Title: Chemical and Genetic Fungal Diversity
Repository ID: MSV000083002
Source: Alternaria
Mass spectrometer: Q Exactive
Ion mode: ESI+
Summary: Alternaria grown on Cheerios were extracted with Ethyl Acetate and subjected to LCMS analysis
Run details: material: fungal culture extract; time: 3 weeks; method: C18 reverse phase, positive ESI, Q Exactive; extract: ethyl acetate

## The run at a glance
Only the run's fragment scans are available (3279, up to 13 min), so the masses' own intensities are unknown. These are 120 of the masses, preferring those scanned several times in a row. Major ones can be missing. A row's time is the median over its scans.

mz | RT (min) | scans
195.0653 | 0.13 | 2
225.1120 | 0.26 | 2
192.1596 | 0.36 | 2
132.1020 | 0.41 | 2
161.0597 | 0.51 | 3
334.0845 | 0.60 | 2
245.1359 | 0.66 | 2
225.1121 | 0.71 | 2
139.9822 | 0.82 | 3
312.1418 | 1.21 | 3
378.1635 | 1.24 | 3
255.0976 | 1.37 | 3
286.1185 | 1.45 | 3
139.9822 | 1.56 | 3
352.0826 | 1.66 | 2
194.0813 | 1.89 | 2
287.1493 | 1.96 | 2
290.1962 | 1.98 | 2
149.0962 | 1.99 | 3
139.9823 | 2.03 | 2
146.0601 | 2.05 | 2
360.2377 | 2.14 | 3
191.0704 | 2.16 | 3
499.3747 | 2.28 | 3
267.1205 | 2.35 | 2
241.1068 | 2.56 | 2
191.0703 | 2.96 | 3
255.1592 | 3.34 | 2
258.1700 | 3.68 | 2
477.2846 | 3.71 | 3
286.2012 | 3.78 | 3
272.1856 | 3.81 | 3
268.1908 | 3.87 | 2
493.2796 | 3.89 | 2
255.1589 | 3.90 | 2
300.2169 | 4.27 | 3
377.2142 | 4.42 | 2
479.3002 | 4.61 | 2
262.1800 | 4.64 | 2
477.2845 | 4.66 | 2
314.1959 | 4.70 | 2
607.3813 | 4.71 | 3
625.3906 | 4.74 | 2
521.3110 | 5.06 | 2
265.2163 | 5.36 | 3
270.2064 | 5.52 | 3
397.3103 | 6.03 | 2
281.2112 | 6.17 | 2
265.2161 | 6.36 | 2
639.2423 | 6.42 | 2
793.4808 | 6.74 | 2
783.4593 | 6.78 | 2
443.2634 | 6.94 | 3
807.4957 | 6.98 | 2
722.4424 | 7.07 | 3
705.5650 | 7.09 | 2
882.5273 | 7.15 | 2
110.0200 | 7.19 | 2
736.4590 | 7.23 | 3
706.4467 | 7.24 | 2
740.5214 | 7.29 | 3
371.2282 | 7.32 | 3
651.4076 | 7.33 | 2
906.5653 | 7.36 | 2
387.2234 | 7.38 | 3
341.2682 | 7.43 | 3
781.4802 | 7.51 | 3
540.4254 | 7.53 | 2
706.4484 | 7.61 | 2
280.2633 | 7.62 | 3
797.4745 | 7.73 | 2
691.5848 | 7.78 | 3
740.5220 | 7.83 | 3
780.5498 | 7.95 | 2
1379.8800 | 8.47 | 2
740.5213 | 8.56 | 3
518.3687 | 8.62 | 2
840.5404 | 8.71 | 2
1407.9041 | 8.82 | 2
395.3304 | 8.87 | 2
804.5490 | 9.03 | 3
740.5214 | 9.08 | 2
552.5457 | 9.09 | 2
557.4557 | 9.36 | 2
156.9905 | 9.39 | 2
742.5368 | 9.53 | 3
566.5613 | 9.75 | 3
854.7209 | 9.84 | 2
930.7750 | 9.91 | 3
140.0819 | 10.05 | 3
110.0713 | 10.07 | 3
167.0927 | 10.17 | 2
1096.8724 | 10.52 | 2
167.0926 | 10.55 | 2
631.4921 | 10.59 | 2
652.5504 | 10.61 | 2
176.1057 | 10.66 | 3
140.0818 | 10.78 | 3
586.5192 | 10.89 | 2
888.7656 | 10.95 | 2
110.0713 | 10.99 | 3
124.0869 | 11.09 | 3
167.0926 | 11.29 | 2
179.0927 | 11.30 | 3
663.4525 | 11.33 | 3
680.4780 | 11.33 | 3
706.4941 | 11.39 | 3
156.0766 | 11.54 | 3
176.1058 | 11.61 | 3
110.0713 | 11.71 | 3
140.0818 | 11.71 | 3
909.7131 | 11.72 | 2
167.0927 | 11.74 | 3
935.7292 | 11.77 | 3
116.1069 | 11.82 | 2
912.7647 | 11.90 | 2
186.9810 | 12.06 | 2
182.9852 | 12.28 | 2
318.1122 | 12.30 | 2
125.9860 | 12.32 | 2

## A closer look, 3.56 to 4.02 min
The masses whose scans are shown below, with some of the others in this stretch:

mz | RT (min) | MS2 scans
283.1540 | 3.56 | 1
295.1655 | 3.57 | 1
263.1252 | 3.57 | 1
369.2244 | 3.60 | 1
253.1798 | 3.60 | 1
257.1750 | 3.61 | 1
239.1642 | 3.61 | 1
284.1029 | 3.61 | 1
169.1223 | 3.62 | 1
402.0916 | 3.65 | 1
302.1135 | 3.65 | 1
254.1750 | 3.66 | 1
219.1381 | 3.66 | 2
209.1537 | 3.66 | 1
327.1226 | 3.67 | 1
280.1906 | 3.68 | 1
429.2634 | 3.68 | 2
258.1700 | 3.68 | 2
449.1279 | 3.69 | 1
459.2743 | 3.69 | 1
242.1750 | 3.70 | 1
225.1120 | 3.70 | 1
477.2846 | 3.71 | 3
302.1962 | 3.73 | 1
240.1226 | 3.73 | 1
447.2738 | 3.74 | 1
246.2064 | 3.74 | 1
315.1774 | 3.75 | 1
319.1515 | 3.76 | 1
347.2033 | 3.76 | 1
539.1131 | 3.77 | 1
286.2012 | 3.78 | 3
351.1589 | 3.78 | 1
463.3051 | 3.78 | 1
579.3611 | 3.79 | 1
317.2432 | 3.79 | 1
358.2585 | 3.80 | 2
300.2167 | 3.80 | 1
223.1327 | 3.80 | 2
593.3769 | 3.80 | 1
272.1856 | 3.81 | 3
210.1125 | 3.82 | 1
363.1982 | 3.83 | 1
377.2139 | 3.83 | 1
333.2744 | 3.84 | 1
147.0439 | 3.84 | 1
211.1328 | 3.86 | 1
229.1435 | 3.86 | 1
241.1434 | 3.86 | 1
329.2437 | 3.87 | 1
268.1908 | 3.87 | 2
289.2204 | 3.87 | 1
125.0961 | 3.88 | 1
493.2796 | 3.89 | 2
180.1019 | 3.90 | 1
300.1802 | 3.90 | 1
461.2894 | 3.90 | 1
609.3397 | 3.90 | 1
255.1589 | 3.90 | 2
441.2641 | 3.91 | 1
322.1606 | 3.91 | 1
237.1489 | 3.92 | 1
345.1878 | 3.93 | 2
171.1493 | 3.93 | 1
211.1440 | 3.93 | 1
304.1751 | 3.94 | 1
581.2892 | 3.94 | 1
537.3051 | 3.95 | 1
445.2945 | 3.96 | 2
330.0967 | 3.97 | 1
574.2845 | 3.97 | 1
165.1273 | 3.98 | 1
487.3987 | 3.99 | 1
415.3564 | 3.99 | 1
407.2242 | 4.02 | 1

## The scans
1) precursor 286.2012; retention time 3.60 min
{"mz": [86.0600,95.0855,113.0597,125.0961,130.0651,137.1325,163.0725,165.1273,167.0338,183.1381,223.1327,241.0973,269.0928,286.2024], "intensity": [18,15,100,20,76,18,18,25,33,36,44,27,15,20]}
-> Ion formula C15H28NO4+; adduct and structure open. Confidence 0.99.
Fragment ions:
286.2024 C15H28NO4+ (precursor)
223.1327 C13H19O3+
183.1381 C11H19O2+
165.1273 C11H17O+
137.1325 C10H17+
130.0651 C9H8N+
125.0961 C8H13O+
113.0597 C6H9O2+
95.0855 C7H11+
86.0600 C4H8NO+

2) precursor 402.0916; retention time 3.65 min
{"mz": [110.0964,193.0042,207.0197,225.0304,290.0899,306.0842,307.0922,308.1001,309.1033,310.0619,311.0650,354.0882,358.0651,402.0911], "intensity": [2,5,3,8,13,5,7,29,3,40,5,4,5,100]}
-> C17H21N3NaO3S2+; most likely C17H21N3O3S2 as [M+Na]+. No structure assigned. Confidence 0.98.
Fragment ions:
402.0911 C17H21N3NaO3S2+ (precursor)
358.0651 C15H17N3NaO2S2+ (loss of C2H4O)
354.0882 C16H17N3NaO3S+ (loss of CH4S)
310.0619 C14H13N3NaO2S+ (loss of C3H8OS)
308.1001 C15H15N3NaO3+ (loss of C2H6S2)
193.0042 C6H6N2NaO2S+
110.0964 C7H12N+
Ranked candidates for C17H21N3O3S2 [M+Na]+:
CSC1(Cc2c[nH]c3ccccc23)NC(=O)C(SC)(C(C)O)NC1=O (0.36)
CSC1(Cc2c[nH]c3ccccc23)N=C(O)C(CO)(SC)N(C)C1=O (0.16)
CSC1(CO)NC(=O)C(Cc2c[nH]c3ccccc23)(SC)N(C)C1=O (0.04)
not listed (0.44)

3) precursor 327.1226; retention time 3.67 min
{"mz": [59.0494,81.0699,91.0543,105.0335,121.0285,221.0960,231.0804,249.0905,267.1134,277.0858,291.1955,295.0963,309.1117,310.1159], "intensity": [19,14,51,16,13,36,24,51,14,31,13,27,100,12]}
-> Ion formula C19H19O5+; adduct and structure open. Confidence 0.98.
Fragment ions:
309.1117 C19H17O4+ (loss of H2O)
295.0963 C18H15O4+ (loss of CH4O)
277.0858 C18H13O3+
249.0905 C17H13O2+ (loss of C2H6O3)
231.0804 C17H11O+
221.0960 C16H13O+
121.0285 C7H5O2+
105.0335 C7H5O+
91.0543 C7H7+
81.0699 C6H9+
59.0494 C3H7O+

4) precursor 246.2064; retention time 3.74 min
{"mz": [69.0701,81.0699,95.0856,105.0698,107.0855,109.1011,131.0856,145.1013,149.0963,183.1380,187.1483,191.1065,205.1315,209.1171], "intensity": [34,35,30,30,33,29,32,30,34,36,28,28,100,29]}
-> Tentative composition C13H28NO3+. Confidence 0.59.
Fragment ions:
183.1380 C11H19O2+
131.0856 C10H11+
109.1011 C8H13+
107.0855 C8H11+
105.0698 C8H9+
95.0856 C7H11+
81.0699 C6H9+
69.0701 C5H9+

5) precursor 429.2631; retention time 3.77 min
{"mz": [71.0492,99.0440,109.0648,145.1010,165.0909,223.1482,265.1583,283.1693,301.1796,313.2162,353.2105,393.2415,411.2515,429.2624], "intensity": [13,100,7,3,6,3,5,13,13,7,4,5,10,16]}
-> Ion formula C26H37O5+; adduct and structure open. Confidence 1.00.
Fragment ions:
429.2624 C26H37O5+ (precursor)
411.2515 C26H35O4+ (loss of H2O)
393.2415 C26H33O3+ (loss of 2 H2O)
313.2162 C21H29O2+
301.1796 C19H25O3+
283.1693 C19H23O2+
265.1583 C19H21O+
165.0909 C10H13O2+
109.0648 C7H9O+
99.0440 C5H7O2+
71.0492 C4H7O+

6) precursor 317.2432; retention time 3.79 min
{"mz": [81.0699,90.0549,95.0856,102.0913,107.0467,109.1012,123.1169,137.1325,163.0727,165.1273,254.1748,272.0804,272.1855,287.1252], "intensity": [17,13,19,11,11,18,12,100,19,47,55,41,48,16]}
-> Tentative composition C16H33N2O4+. Another ion of the same compound would help confirm this. Confidence 0.62.
Fragment ions:
272.1855 C14H26NO4+ (loss of C2H7N)
254.1748 C14H24NO3+
165.1273 C11H17O+
137.1325 C10H17+
123.1169 C9H15+
109.1012 C8H13+
102.0913 C5H12NO+
95.0856 C7H11+
90.0549 C3H8NO2+
81.0699 C6H9+

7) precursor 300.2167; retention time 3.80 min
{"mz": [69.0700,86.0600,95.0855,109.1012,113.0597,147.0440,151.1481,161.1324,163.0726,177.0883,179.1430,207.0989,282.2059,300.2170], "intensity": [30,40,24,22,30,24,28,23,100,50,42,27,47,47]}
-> Ion formula C16H30NO4+; adduct and structure open. This scan alone may not settle the call. Confidence 0.94.
Fragment ions:
300.2170 C16H30NO4+ (precursor)
282.2059 C16H28NO3+ (loss of H2O)
179.1430 C12H19O+
161.1324 C12H17+
151.1481 C11H19+
147.0440 C9H7O2+
113.0597 C6H9O2+
109.1012 C8H13+
95.0855 C7H11+
86.0600 C4H8NO+
69.0700 C5H9+

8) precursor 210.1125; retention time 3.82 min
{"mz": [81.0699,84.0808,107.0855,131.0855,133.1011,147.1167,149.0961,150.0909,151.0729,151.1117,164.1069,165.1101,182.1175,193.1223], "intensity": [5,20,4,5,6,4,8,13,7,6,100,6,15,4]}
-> Ion formula C11H16NO3+; adduct and structure open. Confidence 1.00.
Fragment ions:
182.1175 C10H16NO2+ (loss of CO)
164.1069 C10H14NO+ (loss of CH2O2)
151.1117 C10H15O+ (loss of CHNO2)
150.0909 C9H12NO+ (loss of C2H4O2)
149.0961 C10H13O+ (loss of CH3NO2)
133.1011 C10H13+ (loss of CH3NO3)
131.0855 C10H11+ (loss of CH5NO3)
84.0808 C5H10N+
81.0699 C6H9+

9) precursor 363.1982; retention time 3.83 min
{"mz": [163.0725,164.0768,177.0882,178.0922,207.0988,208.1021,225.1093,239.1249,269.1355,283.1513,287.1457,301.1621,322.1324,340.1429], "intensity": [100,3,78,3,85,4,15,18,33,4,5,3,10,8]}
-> C13H27N6O6+; most likely C13H26N6O6 as [M+H]+. No structure assigned. Confidence 0.94. Class: Organonitrogen compounds.
Fragment ions:
287.1457 C10H19N6O4+ (loss of C3H8O2)
269.1355 C10H17N6O3+
177.0882 C7H9N6+
163.0725 C6H7N6+
Ranked candidates for C13H26N6O6 [M+H]+:
COCN(CO)c1nc(N(CO)COC)nc(N(COC)COC)n1 (0.46)
COCN(COC)c1nc(N(CO)CO)nc(N(COC)COC)n1 (0.23)
not listed (0.31)

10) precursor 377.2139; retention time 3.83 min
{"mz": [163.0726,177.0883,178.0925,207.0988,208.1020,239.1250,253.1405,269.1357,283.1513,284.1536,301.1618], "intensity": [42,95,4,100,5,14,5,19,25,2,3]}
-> C14H28N6O6, [M+H]+, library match (level 2). SMILES COCN(CO)c1nc(N(COC)COC)nc(N(COC)COC)n1.
Fragment ions:
301.1618 C11H21N6O4+ (loss of C3H8O2)
283.1513 C11H19N6O3+
207.0988 C8H11N6O+
177.0883 C7H9N6+
163.0726 C6H7N6+

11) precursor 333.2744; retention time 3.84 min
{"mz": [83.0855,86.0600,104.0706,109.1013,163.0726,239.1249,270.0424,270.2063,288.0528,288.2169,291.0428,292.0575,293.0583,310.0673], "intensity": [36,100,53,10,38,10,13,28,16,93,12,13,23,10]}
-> C17H37N2O4+; most likely C17H33NO4 as [M+NH4]+. No structure assigned. Confidence 0.77.
Fragment ions:
288.2169 C15H30NO4+ (loss of C2H7N)
270.2063 C15H28NO3+
109.1013 C8H13+
104.0706 C4H10NO2+
86.0600 C4H8NO+
83.0855 C6H11+

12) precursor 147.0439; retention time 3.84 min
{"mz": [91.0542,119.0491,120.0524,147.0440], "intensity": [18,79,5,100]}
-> Ion formula C9H7O2+; adduct and structure open. Confidence 1.00.
Fragment ions:
147.0440 C9H7O2+ (precursor)
119.0491 C8H7O+ (loss of CO)
91.0542 C7H7+ (loss of C2O2)

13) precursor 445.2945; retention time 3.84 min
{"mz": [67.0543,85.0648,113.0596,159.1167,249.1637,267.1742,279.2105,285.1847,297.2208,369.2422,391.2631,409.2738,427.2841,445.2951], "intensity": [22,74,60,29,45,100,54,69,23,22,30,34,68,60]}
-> Ion formula C27H41O5+; adduct and structure open. Confidence 1.00.
Fragment ions:
445.2951 C27H41O5+ (precursor)
427.2841 C27H39O4+ (loss of H2O)
409.2738 C27H37O3+ (loss of 2 H2O)
391.2631 C27H35O2+ (loss of 3 H2O)
369.2422 C24H33O3+ (loss of C3H8O2)
297.2208 C21H29O+
285.1847 C19H25O2+
279.2105 C21H27+
267.1742 C19H23O+
159.1167 C12H15+
113.0596 C6H9O2+
85.0648 C5H9O+
67.0543 C5H7+

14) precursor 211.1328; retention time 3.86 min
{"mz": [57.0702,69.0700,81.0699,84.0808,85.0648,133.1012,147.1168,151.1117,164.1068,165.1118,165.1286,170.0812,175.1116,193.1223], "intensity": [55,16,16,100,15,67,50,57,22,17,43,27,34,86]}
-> Mass differences fit H2O to 193.1223, 2 H2O to 175.1116, C2H4O2 to 151.1117, CH2O2 + H2O to 147.1168. Low-mass fragments fit 164.1068 C10H14NO+, 151.1117 C10H15O+, 147.1168 C11H15+, 133.1012 C10H13+, 85.0648 C5H9O+, 81.0699 C6H9+, 69.0700 C5H9+, 57.0702 C4H9+. Formula: undetermined. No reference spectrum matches.

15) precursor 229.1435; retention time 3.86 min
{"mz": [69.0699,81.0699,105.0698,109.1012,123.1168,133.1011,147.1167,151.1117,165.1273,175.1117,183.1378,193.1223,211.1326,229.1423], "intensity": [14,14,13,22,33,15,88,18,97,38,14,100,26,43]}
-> Probably FA 12:2;O2, C12H20O4, as [M+H]+. Confidence 0.72.
Fragment ions:
229.1423 C12H21O4+ (precursor)
211.1326 C12H19O3+ (loss of H2O)
193.1223 C12H17O2+ (loss of 2 H2O)
183.1378 C11H19O2+ (loss of CH2O2)
175.1117 C12H15O+ (loss of 3 H2O)
165.1273 C11H17O+ (loss of CH2O2 + H2O)
151.1117 C10H15O+ (loss of C2H6O3)
147.1167 C11H15+
133.1011 C10H13+
123.1168 C9H15+
109.1012 C8H13+
105.0698 C8H9+
81.0699 C6H9+
69.0699 C5H9+

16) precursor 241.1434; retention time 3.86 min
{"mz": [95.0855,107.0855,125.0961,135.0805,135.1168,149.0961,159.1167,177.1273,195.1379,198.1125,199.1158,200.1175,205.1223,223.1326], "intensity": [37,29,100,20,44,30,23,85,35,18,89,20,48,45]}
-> C13H21O4+; most likely C13H20O4 as [M+H]+. No structure assigned. Confidence 0.92.
Fragment ions:
223.1326 C13H19O3+ (loss of H2O)
205.1223 C13H17O2+ (loss of 2 H2O)
195.1379 C12H19O2+ (loss of CH2O2)
177.1273 C12H17O+ (loss of CH2O2 + H2O)
159.1167 C12H15+
149.0961 C10H13O+ (loss of C3H8O3)
135.1168 C10H15+
135.0805 C9H11O+
125.0961 C8H13O+
107.0855 C8H11+
95.0855 C7H11+

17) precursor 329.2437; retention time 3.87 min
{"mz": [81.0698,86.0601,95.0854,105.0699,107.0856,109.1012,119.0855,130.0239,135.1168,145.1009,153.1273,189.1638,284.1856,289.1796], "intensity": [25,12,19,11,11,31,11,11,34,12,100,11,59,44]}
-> Mass differences fit C2H7N to 284.1856. Low-mass fragments fit 153.1273 C10H17O+, 135.1168 C10H15+, 119.0855 C9H11+, 109.1012 C8H13+, 107.0856 C8H11+, 105.0699 C8H9+, 95.0854 C7H11+, 86.0601 C4H8NO+, 81.0698 C6H9+. Formula: undetermined. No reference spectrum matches.

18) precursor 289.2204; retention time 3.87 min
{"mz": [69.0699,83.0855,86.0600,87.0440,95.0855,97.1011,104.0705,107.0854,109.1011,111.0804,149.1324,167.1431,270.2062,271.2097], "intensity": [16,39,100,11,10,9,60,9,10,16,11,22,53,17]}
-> Low-mass fragments fit 97.1011 C7H13+, 87.0440 C4H7O2+, 86.0600 C4H8NO+, 83.0855 C6H11+, 69.0699 C5H9+. Formula: undetermined. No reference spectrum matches.

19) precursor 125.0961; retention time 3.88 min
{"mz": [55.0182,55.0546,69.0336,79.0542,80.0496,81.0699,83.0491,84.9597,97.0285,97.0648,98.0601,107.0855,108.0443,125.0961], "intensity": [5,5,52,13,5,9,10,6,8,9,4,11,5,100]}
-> Ion formula C8H13O+; adduct and structure open. Possibly formed in the source. Confidence 1.00.
Fragment ions:
125.0961 C8H13O+ (precursor)
107.0855 C8H11+ (loss of H2O)
97.0648 C6H9O+ (loss of C2H4)
83.0491 C5H7O+ (loss of C3H6)
81.0699 C6H9+ (loss of C2H4O)
79.0542 C6H7+ (loss of C2H6O)
69.0336 C4H5O+ (loss of C4H8)
55.0546 C4H7+ (loss of C4H6O)
55.0182 C3H3O+ (loss of C5H10)

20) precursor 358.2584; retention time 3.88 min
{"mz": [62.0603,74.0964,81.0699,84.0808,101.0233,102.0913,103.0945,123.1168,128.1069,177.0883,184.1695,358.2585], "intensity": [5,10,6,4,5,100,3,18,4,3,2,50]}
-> Tentative composition C19H36NO5+. Confidence 0.61.
Fragment ions:
358.2585 C19H36NO5+ (precursor)
128.1069 C7H14NO+
123.1168 C9H15+
102.0913 C5H12NO+
101.0233 C4H5O3+
84.0808 C5H10N+
81.0699 C6H9+
74.0964 C4H12N+
62.0603 C2H8NO+
Ranked candidates for C19H35NO5 [M+H]+:
CCCCOC(=O)CCC(=O)OC1CC(C)(C)N(CCO)C(C)(C)C1 (in silico) (0.12)
not listed (0.88)

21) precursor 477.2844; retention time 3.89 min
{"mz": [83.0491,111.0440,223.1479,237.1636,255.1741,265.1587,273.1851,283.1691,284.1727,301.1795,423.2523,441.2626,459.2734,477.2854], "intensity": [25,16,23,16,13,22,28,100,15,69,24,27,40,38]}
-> Ion formula C27H41O7+; adduct and structure open. Confidence 1.00.
Fragment ions:
477.2854 C27H41O7+ (precursor)
459.2734 C27H39O6+ (loss of H2O)
441.2626 C27H37O5+ (loss of 2 H2O)
423.2523 C27H35O4+ (loss of 3 H2O)
301.1795 C19H25O3+
283.1691 C19H23O2+
273.1851 C18H25O2+
255.1741 C18H23O+
237.1636 C18H21+
223.1479 C17H19+
111.0440 C6H7O2+
83.0491 C5H7O+

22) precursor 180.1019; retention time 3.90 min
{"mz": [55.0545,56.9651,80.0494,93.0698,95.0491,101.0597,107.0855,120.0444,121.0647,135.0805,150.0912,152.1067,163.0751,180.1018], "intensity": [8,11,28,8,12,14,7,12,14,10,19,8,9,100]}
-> Ion formula C10H14NO2+; adduct and structure open. Confidence 0.99.
Fragment ions:
180.1018 C10H14NO2+ (precursor)
163.0751 C10H11O2+ (loss of NH3)
152.1067 C9H14NO+ (loss of CO)
150.0912 C9H12NO+ (loss of CH2O)
135.0805 C9H11O+ (loss of CH3NO)
121.0647 C8H9O+ (loss of C2H5NO)
120.0444 C7H6NO+ (loss of C3H8O)
107.0855 C8H11+ (loss of C2H3NO2)
101.0597 C5H9O2+ (loss of C5H5N)
95.0491 C6H7O+ (loss of C4H7NO)
93.0698 C7H9+ (loss of C3H5NO2)
80.0494 C5H6N+
55.0545 C4H7+

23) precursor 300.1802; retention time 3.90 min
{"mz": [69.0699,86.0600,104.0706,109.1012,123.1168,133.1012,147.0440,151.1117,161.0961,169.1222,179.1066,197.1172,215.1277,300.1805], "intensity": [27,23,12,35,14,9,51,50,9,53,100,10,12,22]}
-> Ion formula C15H26NO5+; adduct and structure open. Confidence 1.00.
Fragment ions:
300.1805 C15H26NO5+ (precursor)
215.1277 C11H19O4+ (loss of C4H7NO)
197.1172 C11H17O3+
179.1066 C11H15O2+
169.1222 C10H17O2+
161.0961 C11H13O+
151.1117 C10H15O+
147.0440 C9H7O2+
133.1012 C10H13+
123.1168 C9H15+
109.1012 C8H13+
104.0706 C4H10NO2+
86.0600 C4H8NO+
69.0699 C5H9+

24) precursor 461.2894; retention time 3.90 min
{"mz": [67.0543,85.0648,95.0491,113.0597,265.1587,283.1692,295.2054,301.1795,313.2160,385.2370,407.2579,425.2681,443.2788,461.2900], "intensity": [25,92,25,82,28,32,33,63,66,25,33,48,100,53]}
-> Ion formula C27H41O6+; adduct and structure open. Confidence 1.00.
Fragment ions:
461.2900 C27H41O6+ (precursor)
443.2788 C27H39O5+ (loss of H2O)
425.2681 C27H37O4+ (loss of 2 H2O)
407.2579 C27H35O3+ (loss of 3 H2O)
385.2370 C24H33O4+ (loss of C3H8O2)
313.2160 C21H29O2+
301.1795 C19H25O3+
295.2054 C21H27O+
283.1692 C19H23O2+
113.0597 C6H9O2+
95.0491 C6H7O+
85.0648 C5H9O+
67.0543 C5H7+

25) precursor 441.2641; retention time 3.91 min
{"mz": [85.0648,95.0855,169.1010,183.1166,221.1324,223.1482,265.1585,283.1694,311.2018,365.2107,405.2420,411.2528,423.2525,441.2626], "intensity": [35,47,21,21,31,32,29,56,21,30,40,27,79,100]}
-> Ion formula C27H37O5+; adduct and structure open. Confidence 1.00.
Fragment ions:
441.2626 C27H37O5+ (precursor)
423.2525 C27H35O4+ (loss of H2O)
411.2528 C26H35O4+ (loss of CH2O)
405.2420 C27H33O3+ (loss of 2 H2O)
365.2107 C24H29O3+ (loss of C3H8O2)
283.1694 C19H23O2+
265.1585 C19H21O+
223.1482 C17H19+
221.1324 C17H17+
183.1166 C14H15+
169.1010 C13H13+
95.0855 C7H11+
85.0648 C5H9O+

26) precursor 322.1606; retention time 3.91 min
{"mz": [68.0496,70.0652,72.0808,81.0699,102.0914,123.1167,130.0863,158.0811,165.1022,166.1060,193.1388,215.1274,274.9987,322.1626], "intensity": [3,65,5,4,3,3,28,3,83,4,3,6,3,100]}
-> Tentative formulas, best first: C12H24N3O7+, score 0.63. Top candidate: [M+H]+ of C12H23N3O7. Under C12H24N3O7+: fragment formulas: 215.1274 C11H19O4+, 165.1022 C9H13N2O+, 130.0863 C6H12NO2+, 81.0699 C6H9+, 72.0808 C4H10N+, 70.0652 C4H8N+, 68.0496 C4H6N+. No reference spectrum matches.

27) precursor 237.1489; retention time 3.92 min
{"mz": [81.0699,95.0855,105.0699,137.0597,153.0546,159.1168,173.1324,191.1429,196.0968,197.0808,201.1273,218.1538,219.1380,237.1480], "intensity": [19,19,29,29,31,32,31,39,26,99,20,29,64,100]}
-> Ion formula C14H21O3+; adduct and structure open. Confidence 0.99.
Fragment ions:
237.1480 C14H21O3+ (precursor)
219.1380 C14H19O2+ (loss of H2O)
201.1273 C14H17O+ (loss of 2 H2O)
191.1429 C13H19O+ (loss of CH2O2)
173.1324 C13H17+ (loss of CH2O2 + H2O)
159.1168 C12H15+ (loss of C2H6O3)
153.0546 C8H9O3+ (loss of C6H12)
137.0597 C8H9O2+
105.0699 C8H9+
95.0855 C7H11+
81.0699 C6H9+

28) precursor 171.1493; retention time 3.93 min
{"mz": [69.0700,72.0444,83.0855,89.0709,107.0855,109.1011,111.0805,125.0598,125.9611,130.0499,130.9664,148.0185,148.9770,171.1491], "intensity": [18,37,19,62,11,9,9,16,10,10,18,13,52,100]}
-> [M+H]+ of C9H18N2O; a weak lead is 3-Cyclohexyl-1,1-dimethylurea, CN(C)C(=O)NC1CCCCC1 or something close to it. Confidence 0.56.
Fragment ions:
171.1491 C9H19N2O+ (precursor)
111.0805 C7H11O+ (loss of C2H8N2)
109.1011 C8H13+ (loss of CH6N2O)
107.0855 C8H11+
89.0709 C3H9N2O+ (loss of C6H10)
83.0855 C6H11+ (loss of C3H8N2O)
72.0444 C3H6NO+ (loss of C6H13N)
69.0700 C5H9+
Ranked candidates for C9H18N2O [M+H]+:
3-Cyclohexyl-1,1-dimethylurea, CN(C)C(=O)NC1CCCCC1 (0.47)
not listed (0.53)

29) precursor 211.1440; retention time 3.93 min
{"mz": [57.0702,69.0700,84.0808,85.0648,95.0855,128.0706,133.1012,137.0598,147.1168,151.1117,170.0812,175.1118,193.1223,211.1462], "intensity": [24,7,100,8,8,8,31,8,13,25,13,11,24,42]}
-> Ion formula C11H19N2O2+; adduct and structure open. Confidence 0.99.
Fragment ions:
211.1462 C11H19N2O2+ (precursor)
151.1117 C10H15O+ (loss of CH4N2O)
137.0598 C8H9O2+ (loss of C3H10N2)
133.1012 C10H13+ (loss of CH6N2O2)
128.0706 C6H10NO2+ (loss of C5H9N)
95.0855 C7H11+
85.0648 C5H9O+
84.0808 C5H10N+
69.0700 C5H9+
57.0702 C4H9+

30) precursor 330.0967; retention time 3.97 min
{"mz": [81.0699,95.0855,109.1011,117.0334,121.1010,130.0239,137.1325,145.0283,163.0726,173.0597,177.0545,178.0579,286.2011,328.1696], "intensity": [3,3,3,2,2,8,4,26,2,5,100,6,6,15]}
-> Ion formula C17H16NO6+; adduct and structure open. Confidence 1.00.
Fragment ions:
177.0545 C10H9O3+
173.0597 C11H9O2+
145.0283 C9H5O2+

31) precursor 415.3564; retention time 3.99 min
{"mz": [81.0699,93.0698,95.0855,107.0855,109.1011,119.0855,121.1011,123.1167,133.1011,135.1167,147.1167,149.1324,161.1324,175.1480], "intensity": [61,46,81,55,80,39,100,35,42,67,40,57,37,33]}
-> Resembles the [M+H-H2O]+ spectrum of 24(S)-hydroxycholesterol (CC(C)C(O)CCC(C)C1CCC2C3CC=C4CC(O)CCC4(C)C3CCC12C, m/z 385.3465); the precursor differs by +CH2O. Ion formula C28H47O2+.
Fragment ions:
175.1480 C13H19+
161.1324 C12H17+
149.1324 C11H17+
147.1167 C11H15+
135.1167 C10H15+
133.1011 C10H13+
123.1167 C9H15+
119.0855 C9H11+
109.1011 C8H13+
107.0855 C8H11+
95.0855 C7H11+
93.0698 C7H9+
81.0699 C6H9+

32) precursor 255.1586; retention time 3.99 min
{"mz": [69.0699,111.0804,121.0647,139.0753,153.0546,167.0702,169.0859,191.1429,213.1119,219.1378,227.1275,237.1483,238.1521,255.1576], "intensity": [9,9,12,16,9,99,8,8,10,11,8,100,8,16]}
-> C14H23O4+; most likely C14H22O4 as [M+H]+. No structure assigned. Confidence 0.97.
Fragment ions:
255.1576 C14H23O4+ (precursor)
237.1483 C14H21O3+ (loss of H2O)
227.1275 C12H19O4+ (loss of C2H4)
219.1378 C14H19O2+ (loss of 2 H2O)
213.1119 C11H17O4+ (loss of C3H6)
191.1429 C13H19O+ (loss of CH2O2 + H2O)
169.0859 C9H13O3+ (loss of C5H10O)
167.0702 C9H11O3+ (loss of C5H12O)
153.0546 C8H9O3+
139.0753 C8H11O2+
121.0647 C8H9O+
111.0804 C7H11O+
69.0699 C5H9+

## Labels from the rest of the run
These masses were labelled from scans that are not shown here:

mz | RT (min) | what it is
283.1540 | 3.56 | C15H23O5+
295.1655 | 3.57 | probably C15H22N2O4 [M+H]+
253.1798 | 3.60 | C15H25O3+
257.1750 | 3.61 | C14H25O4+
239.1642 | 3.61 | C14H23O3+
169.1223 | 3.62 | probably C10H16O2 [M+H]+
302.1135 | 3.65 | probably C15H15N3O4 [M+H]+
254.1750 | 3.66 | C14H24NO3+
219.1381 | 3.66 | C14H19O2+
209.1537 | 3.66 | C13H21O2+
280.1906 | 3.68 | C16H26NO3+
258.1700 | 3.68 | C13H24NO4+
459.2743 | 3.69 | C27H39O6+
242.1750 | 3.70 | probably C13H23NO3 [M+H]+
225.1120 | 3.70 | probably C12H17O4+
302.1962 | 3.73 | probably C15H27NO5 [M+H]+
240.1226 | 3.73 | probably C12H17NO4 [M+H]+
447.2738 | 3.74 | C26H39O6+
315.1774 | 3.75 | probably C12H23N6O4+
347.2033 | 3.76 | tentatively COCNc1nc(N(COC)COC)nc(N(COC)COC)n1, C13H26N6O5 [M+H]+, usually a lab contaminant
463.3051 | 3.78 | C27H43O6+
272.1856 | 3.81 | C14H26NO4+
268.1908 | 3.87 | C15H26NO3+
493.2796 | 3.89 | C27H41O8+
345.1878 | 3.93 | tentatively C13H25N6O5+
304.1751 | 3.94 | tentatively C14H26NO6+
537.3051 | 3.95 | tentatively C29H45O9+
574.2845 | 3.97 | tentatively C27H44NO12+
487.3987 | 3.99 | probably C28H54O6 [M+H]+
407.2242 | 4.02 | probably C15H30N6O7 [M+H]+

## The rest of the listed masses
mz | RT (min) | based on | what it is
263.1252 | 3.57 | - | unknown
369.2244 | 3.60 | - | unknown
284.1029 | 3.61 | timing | probably [M+H-H2O]+ of the molecule that gives 302.1135 (C15H15N3O4)
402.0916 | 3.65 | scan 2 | probably C17H21N3O3S2 [M+Na]+
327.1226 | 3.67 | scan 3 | C19H19O5+
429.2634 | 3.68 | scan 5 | C26H37O5+
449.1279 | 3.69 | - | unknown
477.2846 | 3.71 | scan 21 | C27H41O7+
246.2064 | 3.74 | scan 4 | tentatively C13H28NO3+
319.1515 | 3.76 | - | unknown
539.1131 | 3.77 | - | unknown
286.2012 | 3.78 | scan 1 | C15H28NO4+
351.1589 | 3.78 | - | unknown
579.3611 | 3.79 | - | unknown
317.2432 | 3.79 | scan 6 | tentatively C16H33N2O4+
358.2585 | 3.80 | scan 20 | tentatively C19H36NO5+
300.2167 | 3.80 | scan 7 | probably C16H30NO4+
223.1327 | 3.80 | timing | probably [M+H-H2O]+ of the molecule that gives 241.1434 (C13H20O4)
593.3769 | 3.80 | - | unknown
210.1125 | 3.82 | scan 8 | C11H16NO3+
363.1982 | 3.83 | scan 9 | probably C13H26N6O6 [M+H]+
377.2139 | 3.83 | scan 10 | putatively COCN(CO)c1nc(N(COC)COC)nc(N(COC)COC)n1, C14H28N6O6 [M+H]+, usually a lab contaminant
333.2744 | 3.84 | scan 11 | probably C17H33NO4 [M+NH4]+
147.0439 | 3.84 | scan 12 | C9H7O2+
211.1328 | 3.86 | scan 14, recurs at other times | unknown (perhaps background, or a peak's tail)
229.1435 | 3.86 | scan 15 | likely FA 12:2;O2, C12H20O4 [M+H]+
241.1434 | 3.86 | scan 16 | probably C13H20O4 [M+H]+
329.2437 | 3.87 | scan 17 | unknown
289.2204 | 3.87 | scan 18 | unknown
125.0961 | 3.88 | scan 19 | C8H13O+
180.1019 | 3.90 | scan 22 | C10H14NO2+
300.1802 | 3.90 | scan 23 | C15H26NO5+
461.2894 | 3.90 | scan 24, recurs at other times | C27H41O6+ (perhaps background, or a peak's tail)
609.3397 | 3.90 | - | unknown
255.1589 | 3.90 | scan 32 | probably C14H22O4 [M+H]+
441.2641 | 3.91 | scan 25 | C27H37O5+
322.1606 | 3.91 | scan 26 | unknown
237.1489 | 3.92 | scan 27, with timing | probably [M+H-H2O]+ of the molecule that gives 255.1589 (C14H22O4)
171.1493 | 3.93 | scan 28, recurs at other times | tentatively 3-Cyclohexyl-1,1-dimethylurea or an isomer, C9H18N2O [M+H]+ (perhaps background, or a peak's tail)
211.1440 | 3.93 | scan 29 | C11H19N2O2+
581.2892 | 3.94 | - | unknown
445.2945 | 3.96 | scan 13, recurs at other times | C27H41O5+ (perhaps background, or a peak's tail)
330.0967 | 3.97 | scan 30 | C17H16NO6+
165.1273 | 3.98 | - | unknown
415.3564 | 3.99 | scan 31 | C28H47O2+

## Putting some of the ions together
- At 3.65 min, 2 masses probably come from one molecule, C15H15N3O4: 302.1135 [M+H]+ and 284.1029 [M+H-H2O]+.
- At 3.86 min, 2 masses probably come from one molecule, C13H20O4: 241.1434 [M+H]+ and 223.1327 [M+H-H2O]+.
- At 3.90 min, 2 masses probably come from one molecule, C14H22O4: 255.1589 [M+H]+ and 237.1489 [M+H-H2O]+.